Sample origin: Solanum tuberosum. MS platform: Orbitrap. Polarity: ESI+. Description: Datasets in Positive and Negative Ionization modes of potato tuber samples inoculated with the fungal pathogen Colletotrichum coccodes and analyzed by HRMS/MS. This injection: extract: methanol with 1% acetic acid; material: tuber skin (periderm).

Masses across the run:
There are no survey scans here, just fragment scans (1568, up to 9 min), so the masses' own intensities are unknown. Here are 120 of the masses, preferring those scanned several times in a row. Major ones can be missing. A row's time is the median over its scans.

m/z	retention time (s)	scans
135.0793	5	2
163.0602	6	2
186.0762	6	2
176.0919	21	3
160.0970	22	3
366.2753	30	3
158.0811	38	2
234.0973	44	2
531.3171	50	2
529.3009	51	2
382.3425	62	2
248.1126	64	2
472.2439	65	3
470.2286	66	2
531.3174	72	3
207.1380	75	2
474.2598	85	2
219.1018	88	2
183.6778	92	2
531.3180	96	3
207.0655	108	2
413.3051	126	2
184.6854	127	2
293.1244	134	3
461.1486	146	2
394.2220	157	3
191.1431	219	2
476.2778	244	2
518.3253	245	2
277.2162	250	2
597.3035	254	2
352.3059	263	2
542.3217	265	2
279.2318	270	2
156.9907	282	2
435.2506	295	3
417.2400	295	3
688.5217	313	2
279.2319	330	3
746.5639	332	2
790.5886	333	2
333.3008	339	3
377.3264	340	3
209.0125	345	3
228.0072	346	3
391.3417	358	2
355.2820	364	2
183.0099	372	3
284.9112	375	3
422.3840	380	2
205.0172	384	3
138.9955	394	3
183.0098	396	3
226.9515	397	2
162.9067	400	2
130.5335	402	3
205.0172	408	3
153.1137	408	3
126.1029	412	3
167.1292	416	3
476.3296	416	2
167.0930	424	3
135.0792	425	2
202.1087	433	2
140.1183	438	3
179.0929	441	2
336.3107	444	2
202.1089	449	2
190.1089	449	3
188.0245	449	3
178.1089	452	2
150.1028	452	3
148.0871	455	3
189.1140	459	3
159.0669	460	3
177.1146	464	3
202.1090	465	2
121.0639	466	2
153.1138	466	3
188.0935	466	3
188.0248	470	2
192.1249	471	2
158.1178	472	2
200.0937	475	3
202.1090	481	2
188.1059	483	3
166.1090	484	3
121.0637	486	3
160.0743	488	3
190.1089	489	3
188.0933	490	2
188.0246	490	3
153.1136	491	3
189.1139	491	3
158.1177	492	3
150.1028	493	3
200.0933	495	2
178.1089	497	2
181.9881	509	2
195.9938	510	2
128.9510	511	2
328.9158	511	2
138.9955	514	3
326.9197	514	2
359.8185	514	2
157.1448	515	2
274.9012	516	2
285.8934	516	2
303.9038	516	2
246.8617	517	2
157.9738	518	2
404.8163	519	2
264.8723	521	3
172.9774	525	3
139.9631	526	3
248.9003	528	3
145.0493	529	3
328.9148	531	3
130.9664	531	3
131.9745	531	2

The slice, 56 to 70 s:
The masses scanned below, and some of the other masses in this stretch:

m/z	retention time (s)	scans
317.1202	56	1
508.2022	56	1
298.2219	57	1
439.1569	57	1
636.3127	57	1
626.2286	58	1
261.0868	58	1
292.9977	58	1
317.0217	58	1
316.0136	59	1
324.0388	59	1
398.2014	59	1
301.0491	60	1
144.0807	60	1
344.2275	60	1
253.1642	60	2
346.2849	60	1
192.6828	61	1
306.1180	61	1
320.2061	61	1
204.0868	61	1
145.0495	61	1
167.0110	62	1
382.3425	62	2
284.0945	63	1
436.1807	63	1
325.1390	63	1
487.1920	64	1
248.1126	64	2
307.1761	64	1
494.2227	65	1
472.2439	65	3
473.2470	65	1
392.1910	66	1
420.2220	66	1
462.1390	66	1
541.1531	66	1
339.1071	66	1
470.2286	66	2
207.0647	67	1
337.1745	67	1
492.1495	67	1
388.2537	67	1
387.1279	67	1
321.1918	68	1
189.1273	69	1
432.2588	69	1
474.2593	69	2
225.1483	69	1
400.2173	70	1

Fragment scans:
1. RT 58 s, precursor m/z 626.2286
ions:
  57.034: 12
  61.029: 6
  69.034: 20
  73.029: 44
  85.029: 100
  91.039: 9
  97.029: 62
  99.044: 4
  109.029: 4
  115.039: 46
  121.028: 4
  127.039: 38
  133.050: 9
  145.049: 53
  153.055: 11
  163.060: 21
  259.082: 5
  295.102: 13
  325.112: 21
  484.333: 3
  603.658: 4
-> Ion C25H40NO17+, likely [M+NH4]+ of C25H36O17; structure open.
Annotated peaks: 325.112: C12H21O10+; 295.102: C11H19O9+; 259.082: C11H15O7+; 163.060: C6H11O5+; 153.055: C8H9O3+; 145.049: C6H9O4+; 133.050: C5H9O4+; 127.039: C6H7O3+; 121.028: C7H5O2+; 115.039: C5H7O3+; 99.044: C5H7O2+; 97.029: C5H5O2+; 91.039: C3H7O3+; 85.029: C4H5O2+; 73.029: C3H5O2+; 69.034: C4H5O+; 61.029: C2H5O2+; 57.034: C3H5O+

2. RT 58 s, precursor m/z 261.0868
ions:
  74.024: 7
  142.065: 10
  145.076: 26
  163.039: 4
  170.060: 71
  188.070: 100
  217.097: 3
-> [M+H]+ of C13H12N2O4, probably O=C(O)C1Cc2c([nH]c3ccccc23)C(C(=O)O)N1.
Annotated peaks: 188.070: C11H10NO2+; 170.060: C11H8NO+; 163.039: C9H7O3+; 145.076: C9H9N2+; 142.065: C10H8N+; 74.024: C2H4NO2+
Candidates for C13H12N2O4 [M+H]+, with the chance of each: O=C(O)C1Cc2c([nH]c3ccccc23)C(C(=O)O)N1: 0.73; not listed: 0.27

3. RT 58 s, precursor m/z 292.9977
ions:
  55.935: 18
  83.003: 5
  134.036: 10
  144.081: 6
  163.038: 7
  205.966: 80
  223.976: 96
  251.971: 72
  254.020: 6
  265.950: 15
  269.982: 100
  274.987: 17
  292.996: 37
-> Likely inorganic or metal-containing ion.

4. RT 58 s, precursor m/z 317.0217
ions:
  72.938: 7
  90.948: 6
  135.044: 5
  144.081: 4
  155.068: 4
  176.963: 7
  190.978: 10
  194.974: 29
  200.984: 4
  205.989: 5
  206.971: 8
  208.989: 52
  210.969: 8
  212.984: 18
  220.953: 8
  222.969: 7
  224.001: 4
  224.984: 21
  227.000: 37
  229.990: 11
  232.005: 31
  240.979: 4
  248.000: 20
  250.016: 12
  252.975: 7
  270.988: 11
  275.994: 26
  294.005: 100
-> Reads as iron adduct ion (FeC13H13N2O4+).

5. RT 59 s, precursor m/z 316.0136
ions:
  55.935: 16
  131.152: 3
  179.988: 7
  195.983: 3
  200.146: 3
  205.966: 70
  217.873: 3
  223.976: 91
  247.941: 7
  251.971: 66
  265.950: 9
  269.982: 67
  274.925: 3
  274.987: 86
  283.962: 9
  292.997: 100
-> Likely inorganic or metal-containing ion.

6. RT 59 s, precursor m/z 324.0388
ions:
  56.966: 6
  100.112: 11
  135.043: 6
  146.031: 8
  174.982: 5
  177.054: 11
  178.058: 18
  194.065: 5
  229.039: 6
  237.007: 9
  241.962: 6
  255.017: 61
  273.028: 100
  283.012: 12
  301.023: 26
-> Likely metal adduct ion.

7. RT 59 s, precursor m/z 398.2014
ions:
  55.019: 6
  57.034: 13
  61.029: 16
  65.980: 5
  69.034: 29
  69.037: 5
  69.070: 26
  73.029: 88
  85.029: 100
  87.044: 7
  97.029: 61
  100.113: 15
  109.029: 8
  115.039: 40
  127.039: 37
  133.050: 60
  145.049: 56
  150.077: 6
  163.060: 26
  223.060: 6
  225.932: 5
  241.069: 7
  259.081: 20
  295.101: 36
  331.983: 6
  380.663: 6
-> Tentatively C=C(C)CCOC1OC(COC2OCC(O)C(O)C2O)C(O)C(O)C1O or a related isomer (C16H28O10, [M+NH4]+).
Annotated peaks: 163.060: C6H11O5+; 150.077: C5H12NO4+; 145.049: C6H9O4+; 133.050: C5H9O4+; 127.039: C6H7O3+; 115.039: C5H7O3+; 109.029: C6H5O2+; 97.029: C5H5O2+; 87.044: C4H7O2+; 85.029: C4H5O2+; 73.029: C3H5O2+; 69.070: C5H9+; 69.034: C4H5O+; 61.029: C2H5O2+; 57.034: C3H5O+; 55.019: C3H3O+

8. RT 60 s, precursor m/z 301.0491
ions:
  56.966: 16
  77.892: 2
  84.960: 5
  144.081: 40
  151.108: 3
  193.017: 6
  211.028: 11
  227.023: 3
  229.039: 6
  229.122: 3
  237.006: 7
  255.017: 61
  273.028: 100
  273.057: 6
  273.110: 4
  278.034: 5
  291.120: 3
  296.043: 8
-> Likely metal adduct ion.

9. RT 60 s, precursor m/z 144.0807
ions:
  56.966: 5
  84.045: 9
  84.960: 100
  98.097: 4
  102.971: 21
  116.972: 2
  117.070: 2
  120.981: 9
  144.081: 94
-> Ion formula probably C10H10N+. Some main peaks are unassigned, so the spectrum may be mixed.

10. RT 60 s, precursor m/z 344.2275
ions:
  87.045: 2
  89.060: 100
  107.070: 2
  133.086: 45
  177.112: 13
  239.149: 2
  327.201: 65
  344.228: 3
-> [M+NH4]+ of C14H30O8: heptaethylene glycol, OCCOCCOCCOCCOCCOCCOCCO. Class: Organooxygen compounds.
Annotated peaks: 344.228: C14H34NO8+ (precursor); 327.201: C14H31O8+; 177.112: C8H17O4+ from *CCOCCOCCOCCO; 133.086: C6H13O3+ from *CCOCCOCCO; 89.060: C4H9O2+ from *CCOCCO
Candidates for C14H30O8 [M+NH4]+, with the chance of each: heptaethylene glycol, OCCOCCOCCOCCOCCOCCOCCO: 0.96; not listed: 0.04

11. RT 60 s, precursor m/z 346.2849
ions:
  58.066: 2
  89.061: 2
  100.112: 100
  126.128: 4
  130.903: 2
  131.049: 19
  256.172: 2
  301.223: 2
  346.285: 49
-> Ion C21H36N3O+, likely [M+H]+ of C21H35N3O; structure open.
Annotated peaks: 346.285: C21H36N3O+ (precursor); 131.049: C9H7O+; 100.112: C6H14N+
Candidates for C21H35N3O [M+H]+, with the chance of each: CN(C)CCCCN(CCCCN(C)C)C(=O)C=Cc1ccccc1 (in silico): 0.21; not listed: 0.79

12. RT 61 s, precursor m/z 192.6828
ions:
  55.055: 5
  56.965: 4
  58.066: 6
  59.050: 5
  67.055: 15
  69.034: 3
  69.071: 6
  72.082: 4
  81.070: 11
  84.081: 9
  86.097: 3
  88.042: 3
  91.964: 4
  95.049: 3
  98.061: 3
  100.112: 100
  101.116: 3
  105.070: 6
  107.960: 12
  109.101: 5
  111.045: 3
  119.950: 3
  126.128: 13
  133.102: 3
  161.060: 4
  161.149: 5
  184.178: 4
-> Unassigned.

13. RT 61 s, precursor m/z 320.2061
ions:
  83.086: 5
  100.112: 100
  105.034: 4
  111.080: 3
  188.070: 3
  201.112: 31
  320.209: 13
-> Tentative formulas, best first: C15H30NO6+ 0.64. Under C15H30NO6+: assigned ions: 201.112 C10H17O4+, 105.034 C7H5O+, 100.112 C6H14N+, 83.086 C6H11+.

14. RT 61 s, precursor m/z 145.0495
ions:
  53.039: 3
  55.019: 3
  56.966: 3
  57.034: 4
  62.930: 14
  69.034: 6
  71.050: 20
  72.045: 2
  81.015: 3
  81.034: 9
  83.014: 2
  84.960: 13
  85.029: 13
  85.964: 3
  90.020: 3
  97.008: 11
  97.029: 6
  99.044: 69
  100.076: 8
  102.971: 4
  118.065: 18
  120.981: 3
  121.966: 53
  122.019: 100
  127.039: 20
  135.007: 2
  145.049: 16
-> Composition C6H9O4+; not identified further. Some main peaks are unassigned, so the spectrum may be mixed.

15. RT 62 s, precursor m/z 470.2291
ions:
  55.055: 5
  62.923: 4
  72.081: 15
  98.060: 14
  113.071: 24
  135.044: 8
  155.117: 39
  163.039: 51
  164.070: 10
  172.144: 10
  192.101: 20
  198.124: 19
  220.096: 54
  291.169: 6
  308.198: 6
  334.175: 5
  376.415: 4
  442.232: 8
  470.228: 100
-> Tentatively Di-caffeoyl-spermidine, O=C(C=Cc1ccc(O)c(O)c1)NCCCCNCCCNC(=O)C=Cc1ccc(O)c(O)c1 or a related isomer (C25H31N3O6, [M+H]+).
Annotated peaks: 470.228: C25H32N3O6+ (precursor); 308.198: C16H26N3O3+; 220.096: C12H14NO3+; 198.124: C9H16N3O2+; 172.144: C8H18N3O+; 164.070: C9H10NO2+; 163.039: C9H7O3+; 155.117: C8H15N2O+; 135.044: C8H7O2+; 113.071: C5H9N2O+; 98.060: C5H8NO+; 72.081: C4H10N+; 55.055: C4H7+
Candidates for C25H31N3O6 [M+H]+, with the chance of each: Di-caffeoyl-spermidine, O=C(C=Cc1ccc(O)c(O)c1)NCCCCNCCCNC(=O)C=Cc1ccc(O)c(O)c1: 0.22; NCCCN(CCCCNC(=O)C=Cc1ccc(O)c(O)c1)C(=O)C=Cc1ccc(O)c(O)c1: 0.07; NCCCCNCCCN(C(=O)C=Cc1ccc(O)c(O)c1)C(=O)C=Cc1ccc(O)c(O)c1: 0.03; not listed: 0.68

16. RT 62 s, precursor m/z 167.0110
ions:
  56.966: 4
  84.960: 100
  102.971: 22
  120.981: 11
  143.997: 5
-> Reads as calcium adduct ion (CaC3H8N2O2Na+).

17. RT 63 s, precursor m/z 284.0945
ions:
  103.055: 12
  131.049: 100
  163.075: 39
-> Composition C13H18NO4S+; not identified further. Class: Carboxylic acids and derivatives.
Annotated peaks: 163.075: C10H11O2+; 131.049: C9H7O+; 103.055: C8H7+

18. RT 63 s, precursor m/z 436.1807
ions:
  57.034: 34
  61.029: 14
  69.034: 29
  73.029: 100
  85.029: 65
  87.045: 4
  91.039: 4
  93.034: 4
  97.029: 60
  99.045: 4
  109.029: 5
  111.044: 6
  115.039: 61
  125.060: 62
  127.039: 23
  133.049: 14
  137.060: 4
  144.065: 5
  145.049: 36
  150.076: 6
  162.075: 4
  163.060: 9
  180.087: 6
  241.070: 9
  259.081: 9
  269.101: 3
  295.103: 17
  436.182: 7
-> Tentatively guaiacol-GX, COc1ccccc1OC1OC(COC2OCC(O)C(O)C2O)C(O)C(O)C1O or a related isomer (C18H26O11, [M+NH4]+). Class: Organooxygen compounds.
Annotated peaks: 436.182: C18H30NO11+ (precursor); 295.103: C11H19O9+; 259.081: C11H15O7+; 180.087: C6H14NO5+; 163.060: C6H11O5+; 150.076: C5H12NO4+; 145.049: C6H9O4+; 133.049: C5H9O4+; 127.039: C6H7O3+; 125.060: C7H9O2+; 115.039: C5H7O3+; 111.044: C6H7O2+; 109.029: C6H5O2+; 97.029: C5H5O2+; 91.039: C3H7O3+; 85.029: C4H5O2+; 73.029: C3H5O2+; 69.034: C4H5O+; 61.029: C2H5O2+; 57.034: C3H5O+
Candidates for C18H26O11 [M+NH4]+, with the chance of each: guaiacol-GX, COc1ccccc1OC1OC(COC2OCC(O)C(O)C2O)C(O)C(O)C1O: 0.26; not listed: 0.74

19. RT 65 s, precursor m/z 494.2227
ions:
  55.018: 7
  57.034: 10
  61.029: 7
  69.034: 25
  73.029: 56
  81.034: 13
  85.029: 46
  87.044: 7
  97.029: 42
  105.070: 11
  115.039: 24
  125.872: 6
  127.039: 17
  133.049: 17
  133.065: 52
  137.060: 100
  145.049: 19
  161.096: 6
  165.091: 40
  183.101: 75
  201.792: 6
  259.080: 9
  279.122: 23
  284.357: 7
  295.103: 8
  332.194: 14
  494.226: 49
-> Ion C21H36NO12+, likely [M+NH4]+ of C21H32O12; structure open.
Annotated peaks: 494.226: C21H36NO12+ (precursor); 295.103: C11H19O9+; 183.101: C10H15O3+; 165.091: C10H13O2+; 161.096: C11H13O+; 145.049: C6H9O4+; 137.060: C8H9O2+; 133.065: C9H9O+; 133.049: C5H9O4+; 127.039: C6H7O3+; 115.039: C5H7O3+; 105.070: C8H9+; 97.029: C5H5O2+; 87.044: C4H7O2+; 85.029: C4H5O2+; 81.034: C5H5O+; 73.029: C3H5O2+; 69.034: C4H5O+; 61.029: C2H5O2+; 57.034: C3H5O+; 55.018: C3H3O+
Candidates for C21H32O12 [M+NH4]+, with the chance of each: COc1cc(CCCO)ccc1OC1OC(COC2OCC(O)C(O)C2O)C(O)C(O)C1O (in silico): 0.17; not listed: 0.83

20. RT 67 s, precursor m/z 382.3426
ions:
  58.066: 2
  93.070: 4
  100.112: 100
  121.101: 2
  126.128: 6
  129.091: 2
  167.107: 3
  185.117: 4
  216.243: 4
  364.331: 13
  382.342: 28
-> Ion C22H44N3O2+, likely [M+H]+ of C22H43N3O2; structure open.
Annotated peaks: 382.342: C22H44N3O2+ (precursor); 216.243: C12H30N3+; 126.128: C8H16N+; 100.112: C6H14N+; 93.070: C7H9+

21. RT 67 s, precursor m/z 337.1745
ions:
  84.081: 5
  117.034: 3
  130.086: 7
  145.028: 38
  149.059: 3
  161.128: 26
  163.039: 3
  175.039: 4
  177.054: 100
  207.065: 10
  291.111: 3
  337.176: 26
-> Ion C17H25N2O5+, likely [M+H]+ of C17H24N2O5; structure open.
Annotated peaks: 337.176: C17H25N2O5+ (precursor); 207.065: C11H11O4+; 177.054: C10H9O3+; 175.039: C10H7O3+; 161.128: C7H17N2O2+; 145.028: C9H5O2+; 130.086: C6H12NO2+; 84.081: C5H10N+
Candidates for C17H24N2O5 [M+H]+, with the chance of each: CNC(CCCCNC(=O)C=Cc1ccc(O)c(OC)c1)C(=O)O (in silico): 0.09; CNCCCCC(NC(=O)C=Cc1ccc(O)c(OC)c1)C(=O)O (in silico): 0.06; not listed: 0.85

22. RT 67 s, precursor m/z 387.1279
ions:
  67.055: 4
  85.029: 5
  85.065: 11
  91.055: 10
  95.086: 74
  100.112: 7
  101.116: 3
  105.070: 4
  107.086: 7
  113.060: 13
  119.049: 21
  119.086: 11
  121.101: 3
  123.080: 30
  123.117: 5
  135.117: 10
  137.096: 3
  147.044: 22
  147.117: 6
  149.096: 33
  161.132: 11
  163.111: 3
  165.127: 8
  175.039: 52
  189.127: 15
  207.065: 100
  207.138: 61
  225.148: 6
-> Ion C17H23O10+, likely [M+H]+ of C17H22O10; structure open. Class: Cinnamic acids and derivatives.
Annotated peaks: 207.138: C13H19O2+; 207.065: C11H11O4+; 175.039: C10H7O3+; 165.127: C11H17O+; 161.132: C12H17+; 149.096: C10H13O+; 147.117: C11H15+; 147.044: C9H7O2+; 135.117: C10H15+; 123.117: C9H15+; 123.080: C8H11O+; 119.086: C9H11+; 119.049: C8H7O+; 113.060: C6H9O2+; 107.086: C8H11+; 105.070: C8H9+; 95.086: C7H11+; 91.055: C7H7+; 85.065: C5H9O+; 85.029: C4H5O2+
Candidates for C17H22O10 [M+H]+, with the chance of each: COc1cc(C=CC(=O)OCC2OC(O)C(O)C(O)C2O)cc(OC)c1O: 0.05; Sinapoylhexoside, COc1cc(C=CC(=O)OC2OC(CO)C(O)C(O)C2O)cc(OC)c1O: 0.05; COc1cc(C=CC(=O)OCC(O)C(O)C(O)C(O)C=O)cc(OC)c1O: 0.04; not listed: 0.86

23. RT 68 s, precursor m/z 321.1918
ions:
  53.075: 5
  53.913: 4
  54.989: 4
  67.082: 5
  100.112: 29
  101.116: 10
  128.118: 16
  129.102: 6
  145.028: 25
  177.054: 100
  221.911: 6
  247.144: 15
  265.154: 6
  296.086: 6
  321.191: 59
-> Ion C16H25N4O3+, likely [M+H]+ of C16H24N4O3; structure open. Class: Cinnamic acids and derivatives.
Annotated peaks: 321.191: C16H25N4O3+ (precursor); 177.054: C10H9O3+; 145.028: C9H5O2+; 129.102: C6H13N2O+; 128.118: C6H14N3+; 100.112: C6H14N+
Candidates for C16H24N4O3 [M+H]+, with the chance of each: CN=C(N)NCCCCNC(=O)C=Cc1ccc(O)c(OC)c1 (in silico): 0.20; not listed: 0.80

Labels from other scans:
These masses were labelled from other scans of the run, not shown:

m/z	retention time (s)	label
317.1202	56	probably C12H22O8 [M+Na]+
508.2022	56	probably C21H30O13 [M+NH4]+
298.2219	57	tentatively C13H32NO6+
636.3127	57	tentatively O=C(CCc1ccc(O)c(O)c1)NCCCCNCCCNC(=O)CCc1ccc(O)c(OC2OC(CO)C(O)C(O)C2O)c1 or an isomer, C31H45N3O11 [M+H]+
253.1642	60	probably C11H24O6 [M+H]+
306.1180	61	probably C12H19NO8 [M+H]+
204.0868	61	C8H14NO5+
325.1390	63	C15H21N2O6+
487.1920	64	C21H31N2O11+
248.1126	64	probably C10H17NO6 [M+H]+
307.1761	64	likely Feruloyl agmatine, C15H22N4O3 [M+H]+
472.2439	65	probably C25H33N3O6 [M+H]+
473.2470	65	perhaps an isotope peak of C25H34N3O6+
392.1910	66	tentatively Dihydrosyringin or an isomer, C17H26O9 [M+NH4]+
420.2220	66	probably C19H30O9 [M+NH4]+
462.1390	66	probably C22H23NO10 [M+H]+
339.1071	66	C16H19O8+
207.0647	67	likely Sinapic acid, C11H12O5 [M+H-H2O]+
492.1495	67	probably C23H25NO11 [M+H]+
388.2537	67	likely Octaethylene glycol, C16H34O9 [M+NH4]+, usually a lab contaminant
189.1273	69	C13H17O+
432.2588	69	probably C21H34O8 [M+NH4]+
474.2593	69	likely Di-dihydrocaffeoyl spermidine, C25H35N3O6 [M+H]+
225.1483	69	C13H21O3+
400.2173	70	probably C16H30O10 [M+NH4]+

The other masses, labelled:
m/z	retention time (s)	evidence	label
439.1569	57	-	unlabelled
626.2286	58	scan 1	probably C25H36O17 [M+NH4]+
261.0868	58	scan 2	likely O=C(O)C1Cc2c([nH]c3ccccc23)C(C(=O)O)N1, C13H12N2O4 [M+H]+
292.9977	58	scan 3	probably an inorganic or metal-containing ion
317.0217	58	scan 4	probably an iron adduct ion
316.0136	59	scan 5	probably an inorganic or metal-containing ion
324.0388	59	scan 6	probably a metal adduct ion
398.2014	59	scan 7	tentatively C=C(C)CCOC1OC(COC2OCC(O)C(O)C2O)C(O)C(O)C1O or an isomer, C16H28O10 [M+NH4]+
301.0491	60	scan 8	probably a metal adduct ion
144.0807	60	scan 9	tentatively C10H10N+ (the spectrum may be mixed)
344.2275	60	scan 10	heptaethylene glycol, C14H30O8 [M+NH4]+, usually a lab contaminant
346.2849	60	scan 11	probably C21H35N3O [M+H]+
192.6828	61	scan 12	unlabelled
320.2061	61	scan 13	unlabelled
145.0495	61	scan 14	probably C6H9O4+ (the spectrum may be mixed)
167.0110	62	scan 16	probably a calcium adduct ion
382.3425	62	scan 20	probably C22H43N3O2 [M+H]+
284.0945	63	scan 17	C13H18NO4S+
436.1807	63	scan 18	tentatively guaiacol-GX or an isomer, C18H26O11 [M+NH4]+
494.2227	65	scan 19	probably C21H32O12 [M+NH4]+
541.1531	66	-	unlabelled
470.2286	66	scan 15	tentatively Di-caffeoyl-spermidine or an isomer, C25H31N3O6 [M+H]+
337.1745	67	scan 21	probably C17H24N2O5 [M+H]+
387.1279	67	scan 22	probably C17H22O10 [M+H]+
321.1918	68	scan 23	probably C16H24N4O3 [M+H]+